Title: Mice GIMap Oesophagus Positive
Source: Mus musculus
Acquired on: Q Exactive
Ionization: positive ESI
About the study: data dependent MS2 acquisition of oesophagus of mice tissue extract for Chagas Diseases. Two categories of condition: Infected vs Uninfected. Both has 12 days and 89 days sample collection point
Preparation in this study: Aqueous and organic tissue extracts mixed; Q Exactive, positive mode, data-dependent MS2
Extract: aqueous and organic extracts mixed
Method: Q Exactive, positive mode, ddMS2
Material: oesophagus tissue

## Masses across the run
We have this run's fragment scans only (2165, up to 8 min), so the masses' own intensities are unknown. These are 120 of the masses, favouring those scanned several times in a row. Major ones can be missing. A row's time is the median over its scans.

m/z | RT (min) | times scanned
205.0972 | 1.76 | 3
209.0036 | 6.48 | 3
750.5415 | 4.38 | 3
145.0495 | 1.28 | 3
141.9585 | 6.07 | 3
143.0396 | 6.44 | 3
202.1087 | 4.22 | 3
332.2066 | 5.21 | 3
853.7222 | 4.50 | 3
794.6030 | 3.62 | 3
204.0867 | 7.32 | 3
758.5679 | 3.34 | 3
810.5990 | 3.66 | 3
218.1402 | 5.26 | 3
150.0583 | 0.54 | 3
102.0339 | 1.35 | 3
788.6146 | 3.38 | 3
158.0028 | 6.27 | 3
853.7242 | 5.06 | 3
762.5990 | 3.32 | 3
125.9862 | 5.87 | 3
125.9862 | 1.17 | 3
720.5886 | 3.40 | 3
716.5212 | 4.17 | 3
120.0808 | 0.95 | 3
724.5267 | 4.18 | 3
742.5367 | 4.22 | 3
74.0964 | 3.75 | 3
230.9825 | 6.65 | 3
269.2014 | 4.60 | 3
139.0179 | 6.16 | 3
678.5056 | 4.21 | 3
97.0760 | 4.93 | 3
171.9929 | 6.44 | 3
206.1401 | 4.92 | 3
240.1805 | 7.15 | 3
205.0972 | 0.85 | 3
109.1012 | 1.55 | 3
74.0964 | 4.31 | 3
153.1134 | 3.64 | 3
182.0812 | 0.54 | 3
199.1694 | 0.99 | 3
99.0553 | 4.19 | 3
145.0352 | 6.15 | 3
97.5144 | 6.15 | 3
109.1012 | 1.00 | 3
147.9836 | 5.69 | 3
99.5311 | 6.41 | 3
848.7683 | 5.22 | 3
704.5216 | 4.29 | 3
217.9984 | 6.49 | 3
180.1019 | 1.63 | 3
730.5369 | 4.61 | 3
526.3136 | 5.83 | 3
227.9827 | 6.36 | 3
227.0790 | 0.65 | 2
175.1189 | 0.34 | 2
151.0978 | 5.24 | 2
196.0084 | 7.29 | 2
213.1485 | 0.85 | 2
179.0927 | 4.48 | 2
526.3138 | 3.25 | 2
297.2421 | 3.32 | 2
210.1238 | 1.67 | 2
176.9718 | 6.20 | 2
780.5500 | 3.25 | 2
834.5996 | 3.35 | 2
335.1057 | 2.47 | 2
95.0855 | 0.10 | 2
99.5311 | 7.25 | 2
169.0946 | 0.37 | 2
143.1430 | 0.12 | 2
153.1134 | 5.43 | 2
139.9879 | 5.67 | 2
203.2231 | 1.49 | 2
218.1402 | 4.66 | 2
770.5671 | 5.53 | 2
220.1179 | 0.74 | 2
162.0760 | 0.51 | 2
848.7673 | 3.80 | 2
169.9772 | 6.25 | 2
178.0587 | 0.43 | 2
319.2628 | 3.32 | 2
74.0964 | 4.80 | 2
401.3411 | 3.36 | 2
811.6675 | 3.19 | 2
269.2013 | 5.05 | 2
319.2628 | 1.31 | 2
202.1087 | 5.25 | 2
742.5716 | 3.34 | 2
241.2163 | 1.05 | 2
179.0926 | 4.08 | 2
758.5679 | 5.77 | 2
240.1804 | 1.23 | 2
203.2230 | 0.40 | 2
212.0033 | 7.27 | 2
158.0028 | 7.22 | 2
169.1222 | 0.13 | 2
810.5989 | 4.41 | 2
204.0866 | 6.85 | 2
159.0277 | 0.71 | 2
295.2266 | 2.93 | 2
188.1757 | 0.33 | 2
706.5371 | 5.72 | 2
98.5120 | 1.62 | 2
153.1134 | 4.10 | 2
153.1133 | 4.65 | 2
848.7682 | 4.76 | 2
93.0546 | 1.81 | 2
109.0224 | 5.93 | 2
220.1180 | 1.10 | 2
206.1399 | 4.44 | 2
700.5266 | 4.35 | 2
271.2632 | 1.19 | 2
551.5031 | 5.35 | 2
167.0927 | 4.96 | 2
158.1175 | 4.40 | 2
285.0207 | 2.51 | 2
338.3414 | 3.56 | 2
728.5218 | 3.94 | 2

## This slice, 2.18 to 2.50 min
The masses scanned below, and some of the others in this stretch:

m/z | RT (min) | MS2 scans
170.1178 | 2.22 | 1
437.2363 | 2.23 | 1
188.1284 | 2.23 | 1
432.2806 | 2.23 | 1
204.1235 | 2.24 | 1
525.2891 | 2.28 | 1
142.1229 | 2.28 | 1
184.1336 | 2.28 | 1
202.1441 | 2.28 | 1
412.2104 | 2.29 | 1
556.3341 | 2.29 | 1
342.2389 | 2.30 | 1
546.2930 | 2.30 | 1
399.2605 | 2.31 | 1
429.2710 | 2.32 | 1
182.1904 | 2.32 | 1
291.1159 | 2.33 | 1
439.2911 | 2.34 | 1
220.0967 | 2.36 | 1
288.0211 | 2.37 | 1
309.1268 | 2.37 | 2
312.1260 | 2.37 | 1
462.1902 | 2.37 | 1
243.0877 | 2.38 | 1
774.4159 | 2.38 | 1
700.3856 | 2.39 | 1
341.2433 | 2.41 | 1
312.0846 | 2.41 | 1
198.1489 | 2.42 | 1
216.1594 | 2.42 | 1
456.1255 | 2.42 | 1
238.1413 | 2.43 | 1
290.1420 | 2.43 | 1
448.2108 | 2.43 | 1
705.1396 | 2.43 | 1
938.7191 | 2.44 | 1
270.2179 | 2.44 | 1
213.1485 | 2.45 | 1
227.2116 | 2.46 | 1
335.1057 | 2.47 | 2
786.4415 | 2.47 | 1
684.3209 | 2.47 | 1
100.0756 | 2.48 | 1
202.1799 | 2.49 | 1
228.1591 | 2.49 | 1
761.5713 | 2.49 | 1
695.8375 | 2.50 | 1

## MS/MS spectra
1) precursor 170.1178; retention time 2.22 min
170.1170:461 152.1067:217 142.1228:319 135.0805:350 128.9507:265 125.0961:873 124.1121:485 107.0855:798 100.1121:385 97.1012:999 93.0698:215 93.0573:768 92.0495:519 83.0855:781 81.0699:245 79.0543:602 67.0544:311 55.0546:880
Ion formula C9H16NO2+; adduct and structure open. Estimated probability 1.00.
Peak formulas, by exact mass: 55.0546 = C4H7+; 67.0544 = C5H7+; 79.0543 = C6H7+; 81.0699 = C6H9+; 83.0855 = C6H11+; 92.0495 = C6H6N+; 93.0573 = C6H7N+•; 93.0698 = C7H9+; 97.1012 = C7H13+; 100.1121 = C6H14N+; 107.0855 = C8H11+; 124.1121 = C8H14N+; 125.0961 = C8H13O+; 135.0805 = C9H11O+; 142.1228 = C8H16NO+; 152.1067 = C9H14NO+; 170.1170 = precursor

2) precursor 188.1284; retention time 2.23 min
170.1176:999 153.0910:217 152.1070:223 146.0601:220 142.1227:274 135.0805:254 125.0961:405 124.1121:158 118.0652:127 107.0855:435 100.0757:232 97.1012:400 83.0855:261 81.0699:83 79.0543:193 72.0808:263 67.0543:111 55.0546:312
[M+H]+ of C9H17NO3; best candidate, uncertain: 9-amino-9-oxononanoic acid, NC(=O)CCCCCCCC(=O)O. Estimated probability 0.50.
Chance of each structure for C9H17NO3 [M+H]+: 9-amino-9-oxononanoic acid, NC(=O)CCCCCCCC(=O)O: 50%; 8-amino-7-oxononanoic acid, CC(N)C(=O)CCCCCC(=O)O: 7%; 8-amino-2-methyl-8-oxooctanoic acid, CC(CCCCCC(N)=O)C(=O)O: 5%; none of these: 38%
Peak formulas, by exact mass: 55.0546 = C4H7+; 67.0543 = C5H7+; 72.0808 = C4H10N+; 79.0543 = C6H7+; 81.0699 = C6H9+; 83.0855 = C6H11+; 97.1012 = C7H13+; 100.0757 = C5H10NO+; 107.0855 = C8H11+; 118.0652 = C8H8N+; 124.1121 = C8H14N+; 125.0961 = C8H13O+; 135.0805 = C9H11O+; 142.1227 = C8H16NO+; 152.1070 = C9H14NO+; 153.0910 = C9H13O2+; 170.1176 = C9H16NO2+

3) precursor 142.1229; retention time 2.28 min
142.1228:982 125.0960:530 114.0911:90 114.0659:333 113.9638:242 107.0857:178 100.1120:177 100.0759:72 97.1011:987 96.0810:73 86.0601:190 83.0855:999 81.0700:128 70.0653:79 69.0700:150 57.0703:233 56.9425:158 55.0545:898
Ion formula C8H16NO+; adduct and structure open. May be an in-source fragment. Estimated probability 0.99.
Peak formulas, by exact mass: 55.0545 = C4H7+; 57.0703 = C4H9+; 69.0700 = C5H9+; 70.0653 = C4H8N+; 81.0700 = C6H9+; 83.0855 = C6H11+; 86.0601 = C4H8NO+; 96.0810 = C6H10N+; 97.1011 = C7H13+; 100.0759 = C5H10NO+; 100.1120 = C6H14N+; 107.0857 = C8H11+; 114.0911 = C6H12NO+; 125.0960 = C8H13O+; 142.1228 = precursor

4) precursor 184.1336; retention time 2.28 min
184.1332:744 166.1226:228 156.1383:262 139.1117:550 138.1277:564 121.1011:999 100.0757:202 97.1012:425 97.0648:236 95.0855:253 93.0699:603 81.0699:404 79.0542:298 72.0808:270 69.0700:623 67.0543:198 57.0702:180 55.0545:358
Ion formula C10H18NO2+; adduct and structure open. Estimated probability 1.00.
Peak formulas, by exact mass: 55.0545 = C4H7+; 57.0702 = C4H9+; 67.0543 = C5H7+; 69.0700 = C5H9+; 72.0808 = C4H10N+; 79.0542 = C6H7+; 81.0699 = C6H9+; 93.0699 = C7H9+; 95.0855 = C7H11+; 97.0648 = C6H9O+; 97.1012 = C7H13+; 100.0757 = C5H10NO+; 121.1011 = C9H13+; 138.1277 = C9H16N+; 139.1117 = C9H15O+; 156.1383 = C9H18NO+; 166.1226 = C10H16NO+; 184.1332 = precursor

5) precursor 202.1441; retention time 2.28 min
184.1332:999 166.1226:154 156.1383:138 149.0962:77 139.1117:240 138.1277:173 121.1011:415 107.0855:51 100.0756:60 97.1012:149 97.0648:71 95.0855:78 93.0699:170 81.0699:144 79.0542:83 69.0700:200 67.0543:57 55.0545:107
[M+H]+ of C10H19NO3; best candidate, uncertain: 10-amino-10-oxodecanoic acid, NC(=O)CCCCCCCCC(=O)O. Estimated probability 0.61. Likely class: Fatty Acyls.
Chance of each structure for C10H19NO3 [M+H]+: 10-amino-10-oxodecanoic acid, NC(=O)CCCCCCCCC(=O)O: 61%; 8-amino-3,6-dimethyl-8-oxooctanoic acid, CC(CCC(C)CC(=O)O)CC(N)=O: 8%; none of these: 31%
Peak formulas, by exact mass: 55.0545 = C4H7+; 67.0543 = C5H7+; 69.0700 = C5H9+; 79.0542 = C6H7+; 81.0699 = C6H9+; 93.0699 = C7H9+; 95.0855 = C7H11+; 97.0648 = C6H9O+; 97.1012 = C7H13+; 100.0756 = C5H10NO+; 107.0855 = C8H11+; 121.1011 = C9H13+; 138.1277 = C9H16N+; 139.1117 = C9H15O+; 149.0962 = C10H13O+; 156.1383 = C9H18NO+; 166.1226 = C10H16NO+; 184.1332 = C10H18NO2+

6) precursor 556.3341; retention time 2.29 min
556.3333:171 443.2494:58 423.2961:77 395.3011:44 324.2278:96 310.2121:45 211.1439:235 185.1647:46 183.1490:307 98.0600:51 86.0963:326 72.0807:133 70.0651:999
C26H46N5O8+; most likely C26H45N5O8 as [M+H]+. No structure assigned. Estimated probability 1.00. Likely class: Polypeptides.
Chance of each structure for C26H45N5O8 [M+H]+: CCC(C)C(NC(=O)C1CCCN1C(=O)C(N)CC(C)C)C(=O)NC(C(=O)NC(CC(=O)O)C(=O)O)C(C)C (in silico): 7%; CC(C)CC(N)C(=O)N1CCCC1C(=O)NC(CC(C)C)C(=O)NC(C(=O)NC(CC(=O)O)C(=O)O)C(C)C (in silico): 6%; CCC(C)C(N)C(=O)N1CCCC1C(=O)NC(CC(C)C)C(=O)NC(C(=O)NC(CC(=O)O)C(=O)O)C(C)C (in silico): 3%; none of these: 84%
Peak formulas, by exact mass: 70.0651 = C4H8N+; 72.0807 = C4H10N+; 86.0963 = C5H12N+; 98.0600 = C5H8NO+; 183.1490 = C10H19N2O+; 185.1647 = C10H21N2O+; 211.1439 = C11H19N2O2+; 310.2121 = C16H28N3O3+; 324.2278 = C17H30N3O3+; 443.2494 = C20H35N4O7+; 556.3333 = precursor

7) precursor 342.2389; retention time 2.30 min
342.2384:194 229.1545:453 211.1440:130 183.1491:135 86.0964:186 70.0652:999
diprotin A, C17H31N3O4, [M+H]+, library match (level 2). SMILES CCC(C)C(N)C(=O)N1CCCC1C(=O)NC(C(=O)O)C(C)CC A positional isomer or stereoisomer could give the same spectrum.
Peak formulas, by exact mass: 70.0652 = C4H8N+; 86.0964 = C5H12N+; 183.1491 = C10H19N2O+; 211.1440 = C11H19N2O2+; 229.1545 = C11H21N2O3+; 342.2384 = precursor

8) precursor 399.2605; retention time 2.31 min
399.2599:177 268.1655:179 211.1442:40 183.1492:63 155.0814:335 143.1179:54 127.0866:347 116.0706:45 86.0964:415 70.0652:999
C19H35N4O5+; most likely C19H34N4O5 as [M+H]+. No structure assigned. Estimated probability 1.00. Likely class: Polypeptides.
Peak formulas, by exact mass: 70.0652 = C4H8N+; 86.0964 = C5H12N+; 116.0706 = C5H10NO2+; 127.0866 = C6H11N2O+; 143.1179 = C7H15N2O+; 155.0814 = C7H11N2O2+; 183.1492 = C10H19N2O+; 211.1442 = C11H19N2O2+; 268.1655 = C13H22N3O3+; 399.2599 = precursor

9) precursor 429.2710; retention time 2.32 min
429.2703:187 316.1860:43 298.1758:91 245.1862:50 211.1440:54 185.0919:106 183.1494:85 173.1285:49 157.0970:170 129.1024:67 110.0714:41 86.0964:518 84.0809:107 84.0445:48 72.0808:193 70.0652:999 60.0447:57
C20H37N4O6+; most likely C20H36N4O6 as [M+H]+. No structure assigned. Estimated probability 0.98.
Peak formulas, by exact mass: 60.0447 = C2H6NO+; 70.0652 = C4H8N+; 72.0808 = C4H10N+; 84.0445 = C4H6NO+; 84.0809 = C5H10N+; 86.0964 = C5H12N+; 110.0714 = C5H8N3+; 129.1024 = C6H13N2O+; 157.0970 = C7H13N2O2+; 173.1285 = C8H17N2O2+; 183.1494 = C10H19N2O+; 185.0919 = C8H13N2O3+; 211.1440 = C11H19N2O2+; 245.1862 = C12H25N2O3+; 298.1758 = C14H24N3O4+; 316.1860 = C14H26N3O5+; 429.2703 = precursor

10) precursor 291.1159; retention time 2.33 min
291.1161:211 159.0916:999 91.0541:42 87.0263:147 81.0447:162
Ion formula probably C15H19N2O2S+. Estimated probability 0.57.
Chance of each structure for C15H18N2O2S [M+H]+: benzylpenillamine, CC(C)(S)C(C(=O)O)n1ccnc1Cc1ccccc1: 45%; none of these: 55%
Peak formulas, by exact mass: 81.0447 = C4H5N2+; 87.0263 = C4H7S+; 91.0541 = C7H7+; 159.0916 = C10H11N2+; 291.1161 = precursor

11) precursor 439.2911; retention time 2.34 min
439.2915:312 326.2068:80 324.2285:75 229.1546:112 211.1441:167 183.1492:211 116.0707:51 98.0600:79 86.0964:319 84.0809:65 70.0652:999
C22H39N4O5+; most likely C22H38N4O5 as [M+H]+. No structure assigned. Estimated probability 0.98.
Chance of each structure for C22H38N4O5 [M+H]+: CC(C)CC(N)C(=O)N1CCCC1C(=O)N1CCCC1C(=O)NC(CC(C)C)C(=O)O: 4%; CCC(C)C(NC(=O)C1CCCN1C(=O)C1CCCN1C(=O)C(N)CC(C)C)C(=O)O (in silico): 4%; CCC(C)C(N)C(=O)N1CCCC1C(=O)N1CCCC1C(=O)NC(C(=O)O)C(C)CC (in silico): 3%; CCC(C)C(N)C(=O)N1CCCC1C(=O)N1CCCC1C(=O)NC(CC(C)C)C(=O)O (in silico): 3%; none of these: 86%
Peak formulas, by exact mass: 70.0652 = C4H8N+; 84.0809 = C5H10N+; 86.0964 = C5H12N+; 98.0600 = C5H8NO+; 116.0707 = C5H10NO2+; 183.1492 = C10H19N2O+; 211.1441 = C11H19N2O2+; 229.1546 = C11H21N2O3+; 324.2285 = C17H30N3O3+; 326.2068 = C16H28N3O4+; 439.2915 = precursor

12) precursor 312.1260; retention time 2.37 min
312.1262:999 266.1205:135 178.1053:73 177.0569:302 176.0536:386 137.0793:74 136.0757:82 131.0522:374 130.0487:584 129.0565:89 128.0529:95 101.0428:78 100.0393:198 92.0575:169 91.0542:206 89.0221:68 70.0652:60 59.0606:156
Ion formula probably C15H22NO4S+. This ion alone may not settle the call. Estimated probability 0.58.
Peak formulas, by exact mass: 70.0652 = C4H8N+; 91.0542 = C7H7+; 100.0393 = C4H6NO2+; 128.0529 = C6H10NS+; 129.0565 = C9H7N+•; 131.0522 = C6H11OS+; 136.0757 = C8H10NO+; 176.0536 = C10H10NS+; 177.0569 = C13H7N+•; 266.1205 = C14H20NO2S+; 312.1262 = precursor

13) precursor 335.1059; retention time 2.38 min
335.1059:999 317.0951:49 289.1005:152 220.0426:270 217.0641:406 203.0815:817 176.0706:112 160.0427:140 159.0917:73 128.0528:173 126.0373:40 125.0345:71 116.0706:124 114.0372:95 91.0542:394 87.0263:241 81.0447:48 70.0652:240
[M+H]+ of C16H18N2O4S. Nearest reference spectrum Penicillin G, CC1(C)SC2C(NC(=O)Cc3ccccc3)C(=O)N2C1C(=O)O; the fit is partial, so an isomer is as likely. Compound class: Organic acids and derivatives / Carboxylic acids and derivatives.
Peak formulas, by exact mass: 70.0652 = C4H8N+; 87.0263 = C4H7S+; 91.0542 = C7H7+; 114.0372 = C5H8NS+; 116.0706 = C5H10NO2+; 125.0345 = C5H5N2O2+; 126.0373 = C6H8NS+; 128.0528 = C6H10NS+; 160.0427 = C6H10NO2S+; 176.0706 = C10H10NO2+; 203.0815 = C11H11N2O2+; 217.0641 = C8H13N2O3S+; 220.0426 = C11H10NO2S+; 289.1005 = C15H17N2O2S+; 317.0951 = C16H17N2O3S+; 335.1059 = precursor

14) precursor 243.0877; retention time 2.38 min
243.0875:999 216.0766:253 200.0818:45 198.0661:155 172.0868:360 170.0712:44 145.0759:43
lumichrome, C12H10N4O2, [M+H]+, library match (level 2). SMILES Cc1cc2nc3nc(O)nc(O)c3nc2cc1C.
Peak formulas, by exact mass: 145.0759 = C9H9N2+; 170.0712 = C10H8N3+; 172.0868 = C10H10N3+; 198.0661 = C11H8N3O+; 200.0818 = C11H10N3O+; 216.0766 = C11H10N3O2+; 243.0875 = precursor

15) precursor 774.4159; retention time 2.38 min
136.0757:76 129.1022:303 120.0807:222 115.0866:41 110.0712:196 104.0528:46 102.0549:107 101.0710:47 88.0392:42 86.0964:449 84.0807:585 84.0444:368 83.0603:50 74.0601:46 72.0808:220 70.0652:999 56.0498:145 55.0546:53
Low-mass fragments fit 136.0757 C8H10NO+, 129.1022 C6H13N2O+, 120.0807 C8H10N+, 110.0712 C5H8N3+, 102.0549 C4H8NO2+, 86.0964 C5H12N+, 84.0807 C5H10N+, 84.0444 C4H6NO+, 72.0808 C4H10N+, 70.0652 C4H8N+, 56.0498 C3H6N+, 55.0546 C4H7+. Often a marker: 120.0807 (phenylalanine immonium), 110.0712 (histidine immonium), 86.0964 (leucine or isoleucine immonium); isomers are possible.

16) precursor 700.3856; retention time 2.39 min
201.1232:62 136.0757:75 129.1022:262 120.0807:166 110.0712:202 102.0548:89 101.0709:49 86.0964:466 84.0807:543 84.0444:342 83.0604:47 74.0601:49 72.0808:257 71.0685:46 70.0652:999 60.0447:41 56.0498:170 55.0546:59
Low-mass fragments fit 136.0757 C8H10NO+, 129.1022 C6H13N2O+, 120.0807 C8H10N+, 110.0712 C5H8N3+, 102.0548 C4H8NO2+, 86.0964 C5H12N+, 84.0807 C5H10N+, 84.0444 C4H6NO+, 72.0808 C4H10N+, 70.0652 C4H8N+, 56.0498 C3H6N+, 55.0546 C4H7+. Often a marker: 120.0807 (phenylalanine immonium), 110.0712 (histidine immonium), 86.0964 (leucine or isoleucine immonium); isomers are possible.

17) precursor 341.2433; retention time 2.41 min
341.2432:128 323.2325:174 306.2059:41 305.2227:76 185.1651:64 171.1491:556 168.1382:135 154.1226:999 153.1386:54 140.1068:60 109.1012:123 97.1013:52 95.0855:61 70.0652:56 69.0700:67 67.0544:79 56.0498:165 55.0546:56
Ion formula C18H33N2O4+; adduct and structure open. Estimated probability 0.95.
Peak formulas, by exact mass: 55.0546 = C4H7+; 56.0498 = C3H6N+; 67.0544 = C5H7+; 69.0700 = C5H9+; 70.0652 = C4H8N+; 95.0855 = C7H11+; 97.1013 = C7H13+; 109.1012 = C8H13+; 140.1068 = C8H14NO+; 153.1386 = C9H17N2+; 154.1226 = C9H16NO+; 168.1382 = C10H18NO+; 171.1491 = C9H19N2O+; 185.1651 = C10H21N2O+; 305.2227 = C18H29N2O2+; 306.2059 = C18H28NO3+; 323.2325 = C18H31N2O3+; 341.2432 = precursor

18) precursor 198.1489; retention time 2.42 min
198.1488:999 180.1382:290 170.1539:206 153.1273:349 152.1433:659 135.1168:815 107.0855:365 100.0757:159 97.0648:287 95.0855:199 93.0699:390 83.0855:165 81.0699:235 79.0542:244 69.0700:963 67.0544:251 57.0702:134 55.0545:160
Ion formula C11H20NO2+; adduct and structure open. Estimated probability 1.00.
Peak formulas, by exact mass: 55.0545 = C4H7+; 57.0702 = C4H9+; 67.0544 = C5H7+; 69.0700 = C5H9+; 79.0542 = C6H7+; 81.0699 = C6H9+; 83.0855 = C6H11+; 93.0699 = C7H9+; 95.0855 = C7H11+; 97.0648 = C6H9O+; 100.0757 = C5H10NO+; 107.0855 = C8H11+; 135.1168 = C10H15+; 152.1433 = C10H18N+; 153.1273 = C10H17O+; 170.1539 = C10H20NO+; 180.1382 = C11H18NO+; 198.1488 = precursor

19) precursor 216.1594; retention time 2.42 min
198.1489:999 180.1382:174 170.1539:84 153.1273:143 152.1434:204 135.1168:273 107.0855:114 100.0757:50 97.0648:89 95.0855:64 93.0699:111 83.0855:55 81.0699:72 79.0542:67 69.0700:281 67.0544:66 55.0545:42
C11H22NO3+; most likely C11H21NO3 as [M+H]+. No structure assigned. Estimated probability 0.98.
Chance of each structure for C11H21NO3 [M+H]+: 11-amino-11-oxoundecanoic acid, NC(=O)CCCCCCCCCC(=O)O (in silico): 19%; 11-amino-2-oxoundecanoic acid, NCCCCCCCCCC(=O)C(=O)O: 3%; none of these: 78%
Peak formulas, by exact mass: 55.0545 = C4H7+; 67.0544 = C5H7+; 69.0700 = C5H9+; 79.0542 = C6H7+; 81.0699 = C6H9+; 83.0855 = C6H11+; 93.0699 = C7H9+; 95.0855 = C7H11+; 97.0648 = C6H9O+; 100.0757 = C5H10NO+; 107.0855 = C8H11+; 135.1168 = C10H15+; 152.1434 = C10H18N+; 153.1273 = C10H17O+; 170.1539 = C10H20NO+; 180.1382 = C11H18NO+; 198.1489 = C11H20NO2+

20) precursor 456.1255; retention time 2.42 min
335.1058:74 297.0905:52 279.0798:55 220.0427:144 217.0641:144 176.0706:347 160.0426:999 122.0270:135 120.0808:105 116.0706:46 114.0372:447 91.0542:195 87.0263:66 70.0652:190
Tentatively benzylpenicilloyl-cysteine, CC1(C)SC(C(NC(=O)Cc2ccccc2)C(=O)NC(CS)C(=O)O)NC1C(=O)O or a related isomer (C19H25N3O6S2, [M+H]+). Estimated probability 0.60. Likely class: Carboxylic acids and derivatives.
Peak formulas, by exact mass: 70.0652 = C4H8N+; 87.0263 = C4H7S+; 91.0542 = C7H7+; 114.0372 = C5H8NS+; 116.0706 = C5H10NO2+; 120.0808 = C8H10N+; 122.0270 = C3H8NO2S+; 160.0426 = C6H10NO2S+; 176.0706 = C10H10NO2+; 220.0427 = C11H10NO2S+; 279.0798 = C13H15N2O3S+; 297.0905 = C13H17N2O4S+; 335.1058 = C16H19N2O4S+

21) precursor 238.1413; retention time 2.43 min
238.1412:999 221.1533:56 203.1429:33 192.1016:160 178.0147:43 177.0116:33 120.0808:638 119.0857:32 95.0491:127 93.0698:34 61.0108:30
Comes out with scan 19, and the two masses fit one molecule, C11H21NO3, as [M+H]+ there and [M+Na]+ here. That would make the ion C11H21NNaO3+.
Peak formulas, by exact mass: 93.0698 = C7H9+; 95.0491 = C6H7O+; 119.0857 = C9H11+; 120.0808 = C8H10N+; 238.1412 = precursor

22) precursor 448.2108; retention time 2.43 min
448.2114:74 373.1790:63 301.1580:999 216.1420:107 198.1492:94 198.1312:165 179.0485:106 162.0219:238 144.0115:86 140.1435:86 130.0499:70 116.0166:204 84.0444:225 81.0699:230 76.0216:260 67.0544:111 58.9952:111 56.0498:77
C19H34N3O7S+; most likely C19H33N3O7S as [M+H]+. No structure assigned. Estimated probability 0.88. Likely class: Carboxylic acids and derivatives. A better scan would help confirm this.
Chance of each structure for C19H33N3O7S [M+H]+: CCCCCCC(CC=O)SCC(NC(=O)CCC(N)C(=O)O)C(=O)NCC(=O)O: 34%; CCCCCCCC(C=O)SCC(NC(=O)CCC(N)C(=O)O)C(=O)NCC(=O)O (in silico): 3%; none of these: 63%
Peak formulas, by exact mass: 56.0498 = C3H6N+; 58.9952 = C2H3S+; 67.0544 = C5H7+; 76.0216 = C2H6NS+; 81.0699 = C6H9+; 84.0444 = C4H6NO+; 116.0166 = C4H6NOS+; 130.0499 = C5H8NO3+; 140.1435 = C9H18N+; 144.0115 = C5H6NO2S+; 162.0219 = C5H8NO3S+; 198.1312 = C11H20NS+; 198.1492 = C11H20NO2+; 216.1420 = C11H22NOS+; 301.1580 = C14H25N2O3S+; 373.1790 = C17H29N2O5S+; 448.2114 = precursor

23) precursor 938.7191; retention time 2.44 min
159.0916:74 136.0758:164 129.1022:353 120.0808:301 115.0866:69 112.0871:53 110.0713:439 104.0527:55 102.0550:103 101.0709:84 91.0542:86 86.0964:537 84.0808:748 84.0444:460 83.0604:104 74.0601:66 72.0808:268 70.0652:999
Low-mass fragments fit 159.0916 C10H11N2+, 136.0758 C8H10NO+, 129.1022 C6H13N2O+, 120.0808 C8H10N+, 115.0866 C5H11N2O+, 112.0871 C5H10N3+, 110.0713 C5H8N3+, 102.0550 C4H8NO2+, 101.0709 C4H9N2O+, 91.0542 C7H7+, 86.0964 C5H12N+, 84.0808 C5H10N+, 84.0444 C4H6NO+, 83.0604 C4H7N2+, 74.0601 C3H8NO+, 72.0808 C4H10N+, 70.0652 C4H8N+. Often a marker: 136.0758 (tyrosine immonium), 120.0808 (phenylalanine immonium), 110.0713 (histidine immonium); isomers are possible.

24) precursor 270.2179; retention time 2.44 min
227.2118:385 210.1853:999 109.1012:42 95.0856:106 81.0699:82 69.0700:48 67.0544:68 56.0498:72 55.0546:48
C14H28N3O2+; most likely C14H27N3O2 as [M+H]+. No structure assigned. Estimated probability 0.87.
Peak formulas, by exact mass: 55.0546 = C4H7+; 56.0498 = C3H6N+; 67.0544 = C5H7+; 69.0700 = C5H9+; 81.0699 = C6H9+; 95.0856 = C7H11+; 109.1012 = C8H13+; 210.1853 = C13H24NO+; 227.2118 = C13H27N2O+

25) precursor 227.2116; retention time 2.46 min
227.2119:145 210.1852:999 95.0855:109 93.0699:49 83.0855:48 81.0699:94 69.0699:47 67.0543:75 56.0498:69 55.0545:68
Ion formula C13H27N2O+; adduct and structure open. Estimated probability 0.95.
Peak formulas, by exact mass: 55.0545 = C4H7+; 56.0498 = C3H6N+; 67.0543 = C5H7+; 69.0699 = C5H9+; 81.0699 = C6H9+; 83.0855 = C6H11+; 93.0699 = C7H9+; 95.0855 = C7H11+; 210.1852 = C13H24NO+; 227.2119 = precursor

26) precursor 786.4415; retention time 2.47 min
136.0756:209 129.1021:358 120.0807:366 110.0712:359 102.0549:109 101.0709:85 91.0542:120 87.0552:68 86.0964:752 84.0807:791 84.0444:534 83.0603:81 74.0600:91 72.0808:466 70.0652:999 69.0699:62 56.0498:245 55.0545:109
Low-mass fragments fit 136.0756 C8H10NO+, 129.1021 C6H13N2O+, 120.0807 C8H10N+, 110.0712 C5H8N3+, 102.0549 C4H8NO2+, 101.0709 C4H9N2O+, 91.0542 C7H7+, 87.0552 C3H7N2O+, 86.0964 C5H12N+, 84.0807 C5H10N+, 84.0444 C4H6NO+, 83.0603 C4H7N2+, 74.0600 C3H8NO+, 72.0808 C4H10N+, 70.0652 C4H8N+, 69.0699 C5H9+, 56.0498 C3H6N+, 55.0545 C4H7+. Often a marker: 136.0756 (tyrosine immonium), 120.0807 (phenylalanine immonium), 110.0712 (histidine immonium); isomers are possible.

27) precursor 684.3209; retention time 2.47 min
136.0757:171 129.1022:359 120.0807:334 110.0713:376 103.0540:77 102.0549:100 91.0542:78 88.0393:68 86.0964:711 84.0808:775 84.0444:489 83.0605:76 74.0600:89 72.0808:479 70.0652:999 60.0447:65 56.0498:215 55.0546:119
Low-mass fragments fit 136.0757 C8H10NO+, 129.1022 C6H13N2O+, 120.0807 C8H10N+, 110.0713 C5H8N3+, 103.0540 C8H7+, 102.0549 C4H8NO2+, 91.0542 C7H7+, 88.0393 C3H6NO2+, 86.0964 C5H12N+, 84.0808 C5H10N+, 84.0444 C4H6NO+, 83.0605 C4H7N2+, 74.0600 C3H8NO+, 72.0808 C4H10N+, 70.0652 C4H8N+, 60.0447 C2H6NO+, 56.0498 C3H6N+, 55.0546 C4H7+. Often a marker: 136.0757 (tyrosine immonium), 120.0807 (phenylalanine immonium), 110.0713 (histidine immonium); isomers are possible.

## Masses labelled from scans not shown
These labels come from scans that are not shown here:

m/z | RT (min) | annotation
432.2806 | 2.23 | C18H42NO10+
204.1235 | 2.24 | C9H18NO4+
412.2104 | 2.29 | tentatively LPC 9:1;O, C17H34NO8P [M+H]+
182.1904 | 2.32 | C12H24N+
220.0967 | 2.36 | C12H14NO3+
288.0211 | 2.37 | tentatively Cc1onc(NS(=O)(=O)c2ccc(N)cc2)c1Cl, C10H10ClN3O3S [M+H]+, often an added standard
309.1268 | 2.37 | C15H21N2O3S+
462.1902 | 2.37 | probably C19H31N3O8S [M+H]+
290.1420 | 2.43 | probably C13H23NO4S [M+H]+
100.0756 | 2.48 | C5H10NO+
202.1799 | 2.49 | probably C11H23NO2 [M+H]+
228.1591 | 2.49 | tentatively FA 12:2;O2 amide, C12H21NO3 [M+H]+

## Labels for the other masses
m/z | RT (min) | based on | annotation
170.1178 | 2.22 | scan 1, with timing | probably [M+H-H2O]+ of the molecule that gives 188.1284 (tentatively 9-amino-9-oxononanoic acid)
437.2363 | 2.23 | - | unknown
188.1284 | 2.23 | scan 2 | tentatively 9-amino-9-oxononanoic acid, C9H17NO3 [M+H]+
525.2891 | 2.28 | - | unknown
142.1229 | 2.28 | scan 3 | C8H16NO+
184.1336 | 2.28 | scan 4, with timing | probably [M+H-H2O]+ of the molecule that gives 202.1441 (tentatively 10-amino-10-oxodecanoic acid)
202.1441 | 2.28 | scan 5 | tentatively 10-amino-10-oxodecanoic acid, C10H19NO3 [M+H]+
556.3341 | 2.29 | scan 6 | probably C26H45N5O8 [M+H]+
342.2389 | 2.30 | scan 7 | putatively diprotin A or an isomer, C17H31N3O4 [M+H]+
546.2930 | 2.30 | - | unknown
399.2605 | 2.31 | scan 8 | probably C19H34N4O5 [M+H]+
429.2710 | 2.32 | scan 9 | probably C20H36N4O6 [M+H]+
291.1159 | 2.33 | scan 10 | tentatively C15H19N2O2S+
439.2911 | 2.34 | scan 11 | probably C22H38N4O5 [M+H]+
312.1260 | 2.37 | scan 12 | tentatively C15H22NO4S+
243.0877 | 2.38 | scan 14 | putatively lumichrome, C12H10N4O2 [M+H]+
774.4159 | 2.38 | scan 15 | unknown
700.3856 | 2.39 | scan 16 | unknown
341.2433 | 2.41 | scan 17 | C18H33N2O4+
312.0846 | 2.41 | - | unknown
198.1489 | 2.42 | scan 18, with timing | probably [M+H-H2O]+ of the molecule that gives 216.1594 (C11H21NO3)
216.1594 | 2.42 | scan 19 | probably C11H21NO3 [M+H]+
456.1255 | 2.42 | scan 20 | tentatively benzylpenicilloyl-cysteine or an isomer, C19H25N3O6S2 [M+H]+
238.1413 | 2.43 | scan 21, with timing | probably [M+Na]+ of the molecule that gives 216.1594 (C11H21NO3)
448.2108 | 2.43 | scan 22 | probably C19H33N3O7S [M+H]+
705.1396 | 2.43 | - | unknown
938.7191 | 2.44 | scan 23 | unknown
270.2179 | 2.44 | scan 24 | probably C14H27N3O2 [M+H]+
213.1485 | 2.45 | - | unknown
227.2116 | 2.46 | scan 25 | C13H27N2O+
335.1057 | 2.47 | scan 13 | tentatively Penicillin G or an isomer, C16H18N2O4S [M+H]+
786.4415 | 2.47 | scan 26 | unknown
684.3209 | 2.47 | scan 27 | unknown
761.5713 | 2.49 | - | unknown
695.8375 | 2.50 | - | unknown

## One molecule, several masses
- At 2.23 min, 2 masses probably come from one molecule, tentatively 9-amino-9-oxononanoic acid (C9H17NO3): 188.1284 [M+H]+ and 170.1178 [M+H-H2O]+.
- At 2.28 min, 2 masses probably come from one molecule, tentatively 10-amino-10-oxodecanoic acid (C10H19NO3): 202.1441 [M+H]+ and 184.1336 [M+H-H2O]+.
- At 2.42 min, 3 masses probably come from one molecule, C11H21NO3: 216.1594 [M+H]+, 238.1413 [M+Na]+ and 198.1489 [M+H-H2O]+.